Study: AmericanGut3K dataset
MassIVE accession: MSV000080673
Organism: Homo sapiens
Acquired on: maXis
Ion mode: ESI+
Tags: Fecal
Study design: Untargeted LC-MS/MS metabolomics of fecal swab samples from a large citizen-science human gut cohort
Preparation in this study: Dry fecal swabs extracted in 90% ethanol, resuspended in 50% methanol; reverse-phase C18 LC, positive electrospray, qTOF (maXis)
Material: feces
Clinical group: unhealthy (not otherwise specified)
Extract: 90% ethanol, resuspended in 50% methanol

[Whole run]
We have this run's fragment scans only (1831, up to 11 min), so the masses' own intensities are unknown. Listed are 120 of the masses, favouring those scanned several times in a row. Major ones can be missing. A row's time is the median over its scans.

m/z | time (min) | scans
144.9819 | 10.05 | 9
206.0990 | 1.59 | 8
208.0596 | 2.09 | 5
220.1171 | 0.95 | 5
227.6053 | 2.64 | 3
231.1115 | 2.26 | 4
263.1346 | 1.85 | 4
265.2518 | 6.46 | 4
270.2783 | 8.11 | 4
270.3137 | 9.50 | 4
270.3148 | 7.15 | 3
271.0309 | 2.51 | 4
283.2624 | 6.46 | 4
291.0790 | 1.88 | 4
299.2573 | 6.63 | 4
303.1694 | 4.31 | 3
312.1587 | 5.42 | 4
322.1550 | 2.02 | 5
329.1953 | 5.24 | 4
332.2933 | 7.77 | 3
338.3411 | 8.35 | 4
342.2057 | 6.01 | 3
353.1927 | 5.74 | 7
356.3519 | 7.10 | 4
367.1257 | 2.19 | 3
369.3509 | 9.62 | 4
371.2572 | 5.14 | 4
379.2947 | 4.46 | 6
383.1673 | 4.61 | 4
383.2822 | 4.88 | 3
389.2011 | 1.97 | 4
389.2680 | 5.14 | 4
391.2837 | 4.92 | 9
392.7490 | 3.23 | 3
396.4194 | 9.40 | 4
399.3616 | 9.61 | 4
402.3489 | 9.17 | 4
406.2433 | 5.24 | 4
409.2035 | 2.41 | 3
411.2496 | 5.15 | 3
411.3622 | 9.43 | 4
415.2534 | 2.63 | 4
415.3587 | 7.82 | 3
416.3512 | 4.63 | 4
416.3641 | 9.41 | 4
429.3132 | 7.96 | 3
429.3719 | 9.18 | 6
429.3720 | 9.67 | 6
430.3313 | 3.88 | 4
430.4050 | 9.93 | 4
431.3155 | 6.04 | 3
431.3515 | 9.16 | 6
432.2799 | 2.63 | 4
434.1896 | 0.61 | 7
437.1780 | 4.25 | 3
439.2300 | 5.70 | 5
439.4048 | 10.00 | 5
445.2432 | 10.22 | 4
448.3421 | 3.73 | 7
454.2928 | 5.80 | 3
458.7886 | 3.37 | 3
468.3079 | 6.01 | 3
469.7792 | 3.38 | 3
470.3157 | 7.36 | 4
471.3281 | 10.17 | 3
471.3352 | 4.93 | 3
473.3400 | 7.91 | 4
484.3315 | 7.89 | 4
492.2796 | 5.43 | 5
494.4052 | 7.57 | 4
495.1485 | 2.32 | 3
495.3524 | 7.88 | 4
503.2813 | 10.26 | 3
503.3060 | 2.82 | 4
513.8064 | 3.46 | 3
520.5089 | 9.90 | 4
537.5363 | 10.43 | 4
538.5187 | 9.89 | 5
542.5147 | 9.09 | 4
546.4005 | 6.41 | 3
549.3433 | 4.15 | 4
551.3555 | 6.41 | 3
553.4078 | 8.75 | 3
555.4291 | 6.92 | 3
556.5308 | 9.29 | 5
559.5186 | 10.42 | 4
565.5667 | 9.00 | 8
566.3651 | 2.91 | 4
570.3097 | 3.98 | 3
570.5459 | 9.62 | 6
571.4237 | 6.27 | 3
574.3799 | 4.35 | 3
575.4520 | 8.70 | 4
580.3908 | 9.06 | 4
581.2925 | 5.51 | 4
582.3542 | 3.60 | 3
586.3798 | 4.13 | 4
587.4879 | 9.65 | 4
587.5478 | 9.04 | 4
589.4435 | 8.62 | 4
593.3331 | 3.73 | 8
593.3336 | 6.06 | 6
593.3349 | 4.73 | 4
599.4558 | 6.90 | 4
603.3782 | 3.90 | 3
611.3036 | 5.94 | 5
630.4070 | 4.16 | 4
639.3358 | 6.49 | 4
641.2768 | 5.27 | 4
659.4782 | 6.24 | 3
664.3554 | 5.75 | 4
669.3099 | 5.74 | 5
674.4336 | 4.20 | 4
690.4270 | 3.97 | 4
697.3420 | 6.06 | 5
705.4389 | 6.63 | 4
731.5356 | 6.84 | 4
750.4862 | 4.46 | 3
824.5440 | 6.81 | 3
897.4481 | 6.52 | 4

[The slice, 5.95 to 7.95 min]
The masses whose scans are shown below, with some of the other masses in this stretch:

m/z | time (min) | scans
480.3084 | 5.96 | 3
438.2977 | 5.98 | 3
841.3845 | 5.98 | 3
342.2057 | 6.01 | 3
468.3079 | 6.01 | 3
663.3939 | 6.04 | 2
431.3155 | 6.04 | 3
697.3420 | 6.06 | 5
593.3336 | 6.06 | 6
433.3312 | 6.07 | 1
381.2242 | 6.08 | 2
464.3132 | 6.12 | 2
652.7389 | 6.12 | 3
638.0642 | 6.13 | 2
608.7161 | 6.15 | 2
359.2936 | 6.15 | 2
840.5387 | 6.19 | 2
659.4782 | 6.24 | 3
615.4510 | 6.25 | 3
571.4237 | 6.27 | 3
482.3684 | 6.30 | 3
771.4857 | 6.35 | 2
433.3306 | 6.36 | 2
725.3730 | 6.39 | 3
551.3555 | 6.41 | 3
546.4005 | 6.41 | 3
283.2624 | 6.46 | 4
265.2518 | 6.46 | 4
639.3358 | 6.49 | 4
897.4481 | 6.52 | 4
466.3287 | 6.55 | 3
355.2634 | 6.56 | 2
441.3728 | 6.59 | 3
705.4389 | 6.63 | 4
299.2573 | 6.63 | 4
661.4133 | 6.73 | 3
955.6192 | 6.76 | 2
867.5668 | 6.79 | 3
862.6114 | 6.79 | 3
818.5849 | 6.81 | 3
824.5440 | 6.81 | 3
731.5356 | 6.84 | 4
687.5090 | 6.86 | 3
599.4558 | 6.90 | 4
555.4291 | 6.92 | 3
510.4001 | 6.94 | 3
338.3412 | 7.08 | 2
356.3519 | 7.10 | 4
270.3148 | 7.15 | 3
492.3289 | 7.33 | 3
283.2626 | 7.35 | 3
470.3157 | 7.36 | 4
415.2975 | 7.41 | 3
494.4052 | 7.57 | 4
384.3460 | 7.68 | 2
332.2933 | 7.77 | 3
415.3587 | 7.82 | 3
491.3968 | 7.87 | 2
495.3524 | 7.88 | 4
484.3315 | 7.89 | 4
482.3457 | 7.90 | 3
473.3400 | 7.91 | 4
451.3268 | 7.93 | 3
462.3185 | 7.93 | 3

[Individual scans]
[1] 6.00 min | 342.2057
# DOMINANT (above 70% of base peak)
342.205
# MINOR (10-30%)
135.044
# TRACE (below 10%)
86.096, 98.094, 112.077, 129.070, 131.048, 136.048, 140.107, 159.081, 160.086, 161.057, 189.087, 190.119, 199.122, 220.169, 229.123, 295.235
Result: Ion formula C21H28NO3+; adduct and structure open. (p = 0.99). Class: Benzodioxoles.
Annotated peaks: 86.096 = C5H12N+ | 131.048 = C9H7O+ | 135.044 = C8H7O2+ | 140.107 = C8H14NO+ | 220.169 = C14H22NO+ | 229.123 = C15H17O2+ | 342.205 = C21H28NO3+ (precursor)

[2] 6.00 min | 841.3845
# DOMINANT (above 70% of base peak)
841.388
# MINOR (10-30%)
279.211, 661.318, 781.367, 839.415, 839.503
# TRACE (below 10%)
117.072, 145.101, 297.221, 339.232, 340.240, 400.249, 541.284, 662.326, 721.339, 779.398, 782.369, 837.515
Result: Neutral losses: C6H12O6 to 661.318. Small ions: 145.101 C11H13+.

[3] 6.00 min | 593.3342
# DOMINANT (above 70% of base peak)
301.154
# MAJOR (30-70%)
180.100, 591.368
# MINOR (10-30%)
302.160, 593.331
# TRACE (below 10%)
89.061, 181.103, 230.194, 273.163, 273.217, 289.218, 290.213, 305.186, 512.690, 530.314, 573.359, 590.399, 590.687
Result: Likely formula C33H44N4O6 ([M+H]+, ion C33H45N4O6+). (p = 0.80). Class: Tetrapyrroles and derivatives.
Annotated peaks: 180.100 = C10H14NO2+ | 273.163 = C21H21+ | 273.217 = C14H29N2O3+ | 301.154 = C17H21N2O3+ | 305.186 = C17H25N2O3+ | 593.331 = C33H45N4O6+ (precursor)
Candidates for C33H44N4O6 [M+H]+, with the chance of each: 0.25 Urobilinogen, CCC1=C(C)C(Cc2[nH]c(Cc3[nH]c(CC4NC(=O)C(C)=C4CC)c(C)c3CCC(=O)O)c(CCC(=O)O)c2C)NC1=O | 0.06 CCC1=C(C)C(Cc2[nH]c(Cc3[nH]c(C=C4NC(=O)C(C)C4CC)c(C)c3CCC(O)O)c(CCC(=O)O)c2C)=NC1=O | 0.04 CCC1=C(C)C(Cc2[nH]c(Cc3[nH]c(C=C4NC(O)C(C)C4CC)c(C)c3CCC(=O)O)c(CCC(=O)O)c2C)=NC1=O | 0.03 C=CC1=C(C)C(Cc2[nH]c(Cc3[nH]c(C=C4NC(=O)C(C)C4CC)c(C)c3CCC(O)O)c(CCC(=O)O)c2C)NC1=O | 0.62 not listed

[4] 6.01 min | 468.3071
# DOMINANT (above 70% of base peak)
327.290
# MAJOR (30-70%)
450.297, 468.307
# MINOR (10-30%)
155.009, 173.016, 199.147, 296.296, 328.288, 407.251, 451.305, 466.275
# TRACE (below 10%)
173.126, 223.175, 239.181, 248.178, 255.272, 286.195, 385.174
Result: LPE 17:0, C22H46NO7P, [M+H]+; lysophosphatidylethanolamine by its class-specific fragments. The spectrum gives chain length, not branching or attachment site.
Annotated peaks: 155.009 = C3H8O5P+ | 199.147 = C15H19+ | 407.251 = C20H40O6P+ loss of C2H7NO | 450.297 = C22H45NO6P+ loss of H2O | 468.307 = C22H47NO7P+ (precursor)

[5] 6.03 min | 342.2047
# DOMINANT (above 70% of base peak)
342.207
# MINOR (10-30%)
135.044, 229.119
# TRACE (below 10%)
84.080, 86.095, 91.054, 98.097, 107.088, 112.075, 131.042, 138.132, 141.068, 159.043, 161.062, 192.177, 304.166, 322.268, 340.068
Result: Tentative composition C21H28NO3+. (p = 0.58). Class: Benzodioxoles.
Annotated peaks: 84.080 = C5H10N+ | 86.095 = C5H12N+ | 91.054 = C7H7+ | 98.097 = C6H12N+ | 112.075 = C6H10NO+ | 135.044 = C8H7O2+ | 159.043 = C10H7O2+ | 342.207 = C21H28NO3+ (precursor)

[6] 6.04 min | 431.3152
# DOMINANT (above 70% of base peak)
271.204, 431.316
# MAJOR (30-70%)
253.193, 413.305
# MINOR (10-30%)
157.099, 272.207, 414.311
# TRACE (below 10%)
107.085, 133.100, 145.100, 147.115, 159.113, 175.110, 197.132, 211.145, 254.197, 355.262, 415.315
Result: Ion formula C27H43O4+; adduct and structure open. (p = 1.00). Class: Steroids and steroid derivatives.
Annotated peaks: 107.085 = C8H11+ | 133.100 = C10H13+ | 145.100 = C11H13+ | 147.115 = C11H15+ | 175.110 = C12H15O+ | 197.132 = C15H17+ | 253.193 = C19H25+ | 271.204 = C19H27O+ | 355.262 = C24H35O2+ loss of C3H8O2 | 413.305 = C27H41O3+ loss of H2O | 431.316 = C27H43O4+ (precursor)

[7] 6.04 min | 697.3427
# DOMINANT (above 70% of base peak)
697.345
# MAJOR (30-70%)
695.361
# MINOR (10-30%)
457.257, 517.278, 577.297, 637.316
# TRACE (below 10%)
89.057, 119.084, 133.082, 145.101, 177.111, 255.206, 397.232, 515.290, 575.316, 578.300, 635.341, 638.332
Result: Neutral losses: C2H4O2 to 637.316, C6H12O6 to 517.278. Small ions: 145.101 C11H13+, 119.084 C9H11+.

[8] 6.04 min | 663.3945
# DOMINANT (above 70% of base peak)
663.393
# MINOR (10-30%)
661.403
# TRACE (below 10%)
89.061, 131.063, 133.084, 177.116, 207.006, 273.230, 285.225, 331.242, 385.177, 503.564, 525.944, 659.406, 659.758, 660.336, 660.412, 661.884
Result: Tentative composition C33H59O13+. This scan alone may not settle the call.

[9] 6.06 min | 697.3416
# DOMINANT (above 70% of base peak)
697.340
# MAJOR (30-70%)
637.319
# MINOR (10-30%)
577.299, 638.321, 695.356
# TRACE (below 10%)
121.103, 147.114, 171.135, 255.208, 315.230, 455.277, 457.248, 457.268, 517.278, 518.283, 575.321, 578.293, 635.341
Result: Tentative composition C33H54NaO14+. This scan alone may not settle the call. (p = 0.80).
Annotated peaks: 315.230 = C21H31O2+ | 455.277 = C26H40NaO5+ | 518.283 = C27H43NaO8+• | 575.321 = C32H47O9+ | 578.293 = C27H46O13+• | 635.341 = C32H52NaO11+ loss of CH2O3 | 697.340 = C33H54NaO14+ (precursor)

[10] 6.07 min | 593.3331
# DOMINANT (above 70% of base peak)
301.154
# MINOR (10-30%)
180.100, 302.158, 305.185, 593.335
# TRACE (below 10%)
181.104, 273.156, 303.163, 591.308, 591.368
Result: Likely formula C33H44N4O6 ([M+H]+, ion C33H45N4O6+). (p = 0.98). Class: Tetrapyrroles and derivatives.
Annotated peaks: 301.154 = C17H21N2O3+ | 305.185 = C17H25N2O3+ | 593.335 = C33H45N4O6+ (precursor)
Candidates for C33H44N4O6 [M+H]+, with the chance of each: 0.45 Urobilinogen, CCC1=C(C)C(Cc2[nH]c(Cc3[nH]c(CC4NC(=O)C(C)=C4CC)c(C)c3CCC(=O)O)c(CCC(=O)O)c2C)NC1=O | 0.55 not listed

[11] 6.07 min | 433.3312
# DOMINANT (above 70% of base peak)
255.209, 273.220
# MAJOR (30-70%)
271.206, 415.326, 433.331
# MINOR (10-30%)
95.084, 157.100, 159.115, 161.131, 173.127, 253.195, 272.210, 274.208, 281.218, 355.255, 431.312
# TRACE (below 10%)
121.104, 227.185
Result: Likely formula C27H44O4 ([M+H]+, ion C27H45O4+). (p = 0.86).
Annotated peaks: 95.084 = C7H11+ | 157.100 = C12H13+ | 159.115 = C12H15+ | 161.131 = C12H17+ | 255.209 = C19H27+ | 271.206 = C19H27O+ | 273.220 = C19H29O+ | 433.331 = C27H45O4+ (precursor)

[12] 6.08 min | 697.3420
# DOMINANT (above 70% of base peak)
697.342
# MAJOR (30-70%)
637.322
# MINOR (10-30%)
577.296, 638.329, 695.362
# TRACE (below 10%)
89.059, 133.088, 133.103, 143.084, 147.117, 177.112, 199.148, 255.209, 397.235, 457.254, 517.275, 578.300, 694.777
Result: Tentative composition C33H54NaO14+. This scan alone may not settle the call. (p = 0.80).
Annotated peaks: 89.059 = C4H9O2+ | 143.084 = C11H11+ | 147.117 = C11H15+ | 177.112 = C8H17O4+ | 199.148 = C15H19+ | 255.209 = C19H27+ | 397.235 = C23H34NaO4+ | 457.254 = C25H38NaO6+ | 517.275 = C27H42NaO8+ | 637.322 = C33H49O12+ | 638.329 = C33H50O12+• | 697.342 = C33H54NaO14+ (precursor)

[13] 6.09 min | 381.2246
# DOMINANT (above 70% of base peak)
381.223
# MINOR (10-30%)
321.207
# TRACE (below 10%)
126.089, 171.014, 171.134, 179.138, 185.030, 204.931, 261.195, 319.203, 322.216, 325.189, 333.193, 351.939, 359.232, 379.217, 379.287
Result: Tentative composition C19H34NaO6+. This scan alone may not settle the call.

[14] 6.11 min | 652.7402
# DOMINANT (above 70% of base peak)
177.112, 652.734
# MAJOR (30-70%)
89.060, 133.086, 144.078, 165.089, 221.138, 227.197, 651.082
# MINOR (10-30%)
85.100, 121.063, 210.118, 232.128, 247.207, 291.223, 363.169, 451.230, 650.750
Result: Small ions: 133.086 C6H13O3+, 85.100 C6H13+. Often a marker: 133.086 (polyethylene glycol unit); isomers are possible.

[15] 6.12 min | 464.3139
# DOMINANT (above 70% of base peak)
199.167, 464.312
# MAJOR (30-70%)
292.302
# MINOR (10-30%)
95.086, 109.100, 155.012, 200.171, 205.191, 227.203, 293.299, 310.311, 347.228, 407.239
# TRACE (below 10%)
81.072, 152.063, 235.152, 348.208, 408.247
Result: A weak lead: LPE O-18:2, C23H46NO6P, [M+H]+. This scan alone may not settle the call. (p = 0.54).
Annotated peaks: 95.086 = C7H11+ | 109.100 = C8H13+ | 199.167 = C12H23O2+ | 310.311 = C20H40NO+ | 408.247 = C19H39NO6P+ loss of C4H8 | 464.312 = C23H47NO6P+ (precursor)

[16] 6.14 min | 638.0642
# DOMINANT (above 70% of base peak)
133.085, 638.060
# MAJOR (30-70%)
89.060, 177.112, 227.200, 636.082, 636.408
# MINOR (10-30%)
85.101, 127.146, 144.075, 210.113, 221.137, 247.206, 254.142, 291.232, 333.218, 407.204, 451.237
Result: Small ions: 144.075 C5H10N3O2+, 89.060 C4H9O2+, 85.101 C6H13+. Often a marker: 89.060 (polyethylene glycol unit); isomers are possible.

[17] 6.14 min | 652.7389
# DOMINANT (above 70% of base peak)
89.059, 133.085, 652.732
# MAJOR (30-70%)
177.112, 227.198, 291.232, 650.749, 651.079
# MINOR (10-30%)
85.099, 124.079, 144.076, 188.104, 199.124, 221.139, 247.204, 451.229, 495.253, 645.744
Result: Small ions: 89.059 C4H9O2+. Often a marker: 89.059 (polyethylene glycol unit); isomers are possible.

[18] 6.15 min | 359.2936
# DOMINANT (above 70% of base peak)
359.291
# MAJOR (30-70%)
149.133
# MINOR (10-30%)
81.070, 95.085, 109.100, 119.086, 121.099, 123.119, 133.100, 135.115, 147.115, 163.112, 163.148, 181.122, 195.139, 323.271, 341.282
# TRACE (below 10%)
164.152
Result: Ion formula C24H39O2+; adduct and structure open. (p = 0.99).
Annotated peaks: 81.070 = C6H9+ | 95.085 = C7H11+ | 109.100 = C8H13+ | 119.086 = C9H11+ | 133.100 = C10H13+ | 135.115 = C10H15+ | 147.115 = C11H15+ | 149.133 = C11H17+ | 163.148 = C12H19+ | 181.122 = C11H17O2+ | 323.271 = C24H35+ loss of 2 H2O | 341.282 = C24H37O+ loss of H2O | 359.291 = C24H39O2+ (precursor)

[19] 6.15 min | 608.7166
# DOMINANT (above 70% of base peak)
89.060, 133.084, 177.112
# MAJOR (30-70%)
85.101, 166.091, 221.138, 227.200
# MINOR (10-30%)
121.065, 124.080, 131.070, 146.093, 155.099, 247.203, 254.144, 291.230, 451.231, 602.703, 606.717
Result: Small ions: 121.065 C8H9O+, 89.060 C4H9O2+, 85.101 C6H13+. Often a marker: 89.060 (polyethylene glycol unit); isomers are possible.

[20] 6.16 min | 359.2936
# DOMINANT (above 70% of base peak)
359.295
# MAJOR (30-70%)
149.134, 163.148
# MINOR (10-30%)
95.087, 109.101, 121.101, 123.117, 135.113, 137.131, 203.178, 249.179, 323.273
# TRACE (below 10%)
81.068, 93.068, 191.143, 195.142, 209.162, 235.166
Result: Ion formula C24H39O2+; adduct and structure open.

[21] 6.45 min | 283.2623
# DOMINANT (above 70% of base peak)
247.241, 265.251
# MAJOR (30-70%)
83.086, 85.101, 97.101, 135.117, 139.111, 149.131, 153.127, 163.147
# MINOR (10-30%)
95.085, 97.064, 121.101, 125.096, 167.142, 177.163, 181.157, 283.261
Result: Ion formula C18H35O2+; adduct and structure open. (p = 1.00).
Annotated peaks: 83.086 = C6H11+ | 85.101 = C6H13+ | 95.085 = C7H11+ | 97.064 = C6H9O+ | 97.101 = C7H13+ | 121.101 = C9H13+ | 125.096 = C8H13O+ | 135.117 = C10H15+ | 139.111 = C9H15O+ | 149.131 = C11H17+ | 153.127 = C10H17O+ | 167.142 = C11H19O+ | 181.157 = C12H21O+ | 247.241 = C18H31+ loss of 2 H2O | 265.251 = C18H33O+ loss of H2O | 283.261 = C18H35O2+ (precursor)

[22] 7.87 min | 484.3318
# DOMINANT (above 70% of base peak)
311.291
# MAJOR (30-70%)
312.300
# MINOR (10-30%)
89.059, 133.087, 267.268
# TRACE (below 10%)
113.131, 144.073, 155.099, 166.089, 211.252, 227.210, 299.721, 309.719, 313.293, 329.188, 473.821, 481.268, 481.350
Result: Small ions: 113.131 C8H17+, 89.059 C4H9O2+.

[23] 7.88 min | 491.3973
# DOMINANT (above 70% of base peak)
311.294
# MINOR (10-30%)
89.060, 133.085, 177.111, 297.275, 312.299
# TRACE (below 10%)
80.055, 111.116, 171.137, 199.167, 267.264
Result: Tentative composition C27H55O7+. (p = 0.58).
Annotated peaks: 199.167 = C12H23O2+ | 311.294 = C20H39O2+
Candidates for C27H54O7 [M+H]+, with the chance of each: 0.08 2-[2,3-bis(2-hydroxyethoxy)propoxy]ethyl octadecanoate, CCCCCCCCCCCCCCCCCC(=O)OCCOCC(COCCO)OCCO | 0.04 CCCCCCCCCCCCCCCCCC(=O)OCCOCC(O)COCCOCCO (in silico) | 0.88 not listed

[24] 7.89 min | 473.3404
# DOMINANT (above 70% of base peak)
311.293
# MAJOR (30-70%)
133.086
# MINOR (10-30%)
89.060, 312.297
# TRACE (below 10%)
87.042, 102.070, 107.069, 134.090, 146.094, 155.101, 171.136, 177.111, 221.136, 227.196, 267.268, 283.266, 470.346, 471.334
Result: Small ions: 133.086 C6H13O3+, 89.060 C4H9O2+. Often a marker: 133.086 (polyethylene glycol unit), 89.060 (polyethylene glycol unit); isomers are possible.

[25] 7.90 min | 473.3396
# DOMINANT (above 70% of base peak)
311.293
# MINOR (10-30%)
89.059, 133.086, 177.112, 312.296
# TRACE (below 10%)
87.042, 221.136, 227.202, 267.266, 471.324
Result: Tentative composition C28H45N2O4+. This scan alone may not settle the call. (p = 0.51).
Annotated peaks: 311.293 = C20H39O2+

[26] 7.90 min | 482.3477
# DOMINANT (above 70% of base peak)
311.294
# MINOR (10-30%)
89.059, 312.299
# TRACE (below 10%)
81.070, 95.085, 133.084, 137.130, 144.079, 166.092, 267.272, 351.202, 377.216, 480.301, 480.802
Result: Small ions: 89.059 C4H9O2+. Tentative formulas, best first: C27H48NO6+ 0.57. The first would be C27H47NO6 as [M+H]+.

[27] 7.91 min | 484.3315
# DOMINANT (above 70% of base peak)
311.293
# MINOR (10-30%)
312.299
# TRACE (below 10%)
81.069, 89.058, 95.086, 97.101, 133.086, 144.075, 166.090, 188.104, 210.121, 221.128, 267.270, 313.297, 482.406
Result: Small ions: 133.086 C6H13O3+, 95.086 C7H11+.

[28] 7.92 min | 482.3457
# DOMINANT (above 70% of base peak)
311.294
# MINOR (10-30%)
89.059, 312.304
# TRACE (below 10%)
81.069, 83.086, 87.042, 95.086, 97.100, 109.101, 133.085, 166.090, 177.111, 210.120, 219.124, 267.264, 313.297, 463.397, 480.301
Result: Small ions: 95.086 C7H11+, 89.059 C4H9O2+.

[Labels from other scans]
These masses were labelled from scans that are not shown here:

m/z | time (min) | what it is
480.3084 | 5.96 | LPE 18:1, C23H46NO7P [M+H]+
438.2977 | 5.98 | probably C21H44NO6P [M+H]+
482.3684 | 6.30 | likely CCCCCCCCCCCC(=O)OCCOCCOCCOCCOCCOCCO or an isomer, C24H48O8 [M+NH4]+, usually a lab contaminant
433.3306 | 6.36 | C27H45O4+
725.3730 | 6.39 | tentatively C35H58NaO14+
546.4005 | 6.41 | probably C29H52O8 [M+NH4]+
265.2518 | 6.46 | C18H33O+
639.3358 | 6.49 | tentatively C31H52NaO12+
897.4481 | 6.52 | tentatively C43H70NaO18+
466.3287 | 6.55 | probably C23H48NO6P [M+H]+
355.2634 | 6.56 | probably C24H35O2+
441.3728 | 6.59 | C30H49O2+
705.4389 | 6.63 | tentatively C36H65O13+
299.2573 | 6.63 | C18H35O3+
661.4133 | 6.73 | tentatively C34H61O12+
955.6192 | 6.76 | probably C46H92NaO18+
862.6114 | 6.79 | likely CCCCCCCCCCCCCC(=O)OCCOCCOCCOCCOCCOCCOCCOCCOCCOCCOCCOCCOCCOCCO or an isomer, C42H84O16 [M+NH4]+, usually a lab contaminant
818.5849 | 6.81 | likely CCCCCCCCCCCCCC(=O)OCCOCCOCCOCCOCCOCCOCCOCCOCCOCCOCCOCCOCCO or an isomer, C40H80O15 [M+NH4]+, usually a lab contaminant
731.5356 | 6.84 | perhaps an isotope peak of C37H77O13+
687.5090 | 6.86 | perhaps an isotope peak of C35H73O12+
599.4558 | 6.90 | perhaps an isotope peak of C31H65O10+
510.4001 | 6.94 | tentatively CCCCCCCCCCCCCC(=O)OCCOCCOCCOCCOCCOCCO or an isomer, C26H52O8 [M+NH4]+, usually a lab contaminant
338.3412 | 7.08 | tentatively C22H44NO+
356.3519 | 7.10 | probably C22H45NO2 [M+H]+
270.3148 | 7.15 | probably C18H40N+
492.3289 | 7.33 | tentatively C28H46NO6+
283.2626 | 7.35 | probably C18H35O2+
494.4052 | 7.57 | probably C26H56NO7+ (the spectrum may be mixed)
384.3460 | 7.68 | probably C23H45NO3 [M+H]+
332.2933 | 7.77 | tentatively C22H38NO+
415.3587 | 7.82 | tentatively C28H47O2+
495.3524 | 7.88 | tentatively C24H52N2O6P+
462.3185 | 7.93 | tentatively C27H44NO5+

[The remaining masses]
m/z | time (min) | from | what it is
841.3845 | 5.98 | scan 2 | unlabelled
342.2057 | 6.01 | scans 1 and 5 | C21H28NO3+
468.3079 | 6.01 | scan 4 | LPE 17:0, C22H46NO7P [M+H]+
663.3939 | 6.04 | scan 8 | tentatively C33H59O13+
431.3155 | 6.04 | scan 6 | C27H43O4+
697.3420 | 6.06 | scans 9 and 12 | tentatively C33H54NaO14+
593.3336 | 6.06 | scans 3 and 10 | probably C33H44N4O6 [M+H]+
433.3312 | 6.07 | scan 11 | probably C27H44O4 [M+H]+
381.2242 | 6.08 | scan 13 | tentatively C19H34NaO6+
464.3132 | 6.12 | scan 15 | tentatively LPE O-18:2, C23H46NO6P [M+H]+
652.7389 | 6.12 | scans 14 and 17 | unlabelled
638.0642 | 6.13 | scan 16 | unlabelled
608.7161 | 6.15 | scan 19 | unlabelled
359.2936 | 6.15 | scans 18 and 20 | C24H39O2+
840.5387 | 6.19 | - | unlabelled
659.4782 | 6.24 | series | likely an ethoxylated polymer, in a series 44.026 Da apart in neutral mass
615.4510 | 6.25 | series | likely an ethoxylated polymer, in a series 44.026 Da apart in neutral mass
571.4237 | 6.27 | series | likely an ethoxylated polymer, in a series 44.026 Da apart in neutral mass
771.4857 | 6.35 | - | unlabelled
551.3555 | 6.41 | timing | probably [M+Na]+ of the molecule that gives 546.4005 (C29H52O8)
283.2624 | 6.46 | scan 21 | C18H35O2+
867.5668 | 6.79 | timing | probably [M+Na]+ of the molecule that gives 862.6114 (C42H84O16), usually a lab contaminant
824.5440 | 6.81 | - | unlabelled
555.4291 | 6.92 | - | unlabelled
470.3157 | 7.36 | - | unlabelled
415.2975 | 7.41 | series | likely an ethoxylated polymer, in a series 44.026 Da apart in neutral mass
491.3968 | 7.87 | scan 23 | tentatively C27H55O7+
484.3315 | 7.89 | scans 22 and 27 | unlabelled
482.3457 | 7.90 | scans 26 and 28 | unlabelled
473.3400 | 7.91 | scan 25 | tentatively C28H45N2O4+
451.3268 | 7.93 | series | likely an ethoxylated polymer, in a series 44.026 Da apart in neutral mass

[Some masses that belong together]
- At 6.41 min, 2 masses probably come from one molecule, C29H52O8: 546.4005 [M+NH4]+ and 551.3555 [M+Na]+.
- At 6.79 min, 2 masses probably come from one molecule, likely CCCCCCCCCCCCCC(=O)OCCOCCOCCOCCOCCOCCOCCOCCOCCOCCOCCOCCOCCOCCO or an isomer (C42H84O16), usually a lab contaminant: 862.6114 [M+NH4]+ and 867.5668 [M+Na]+.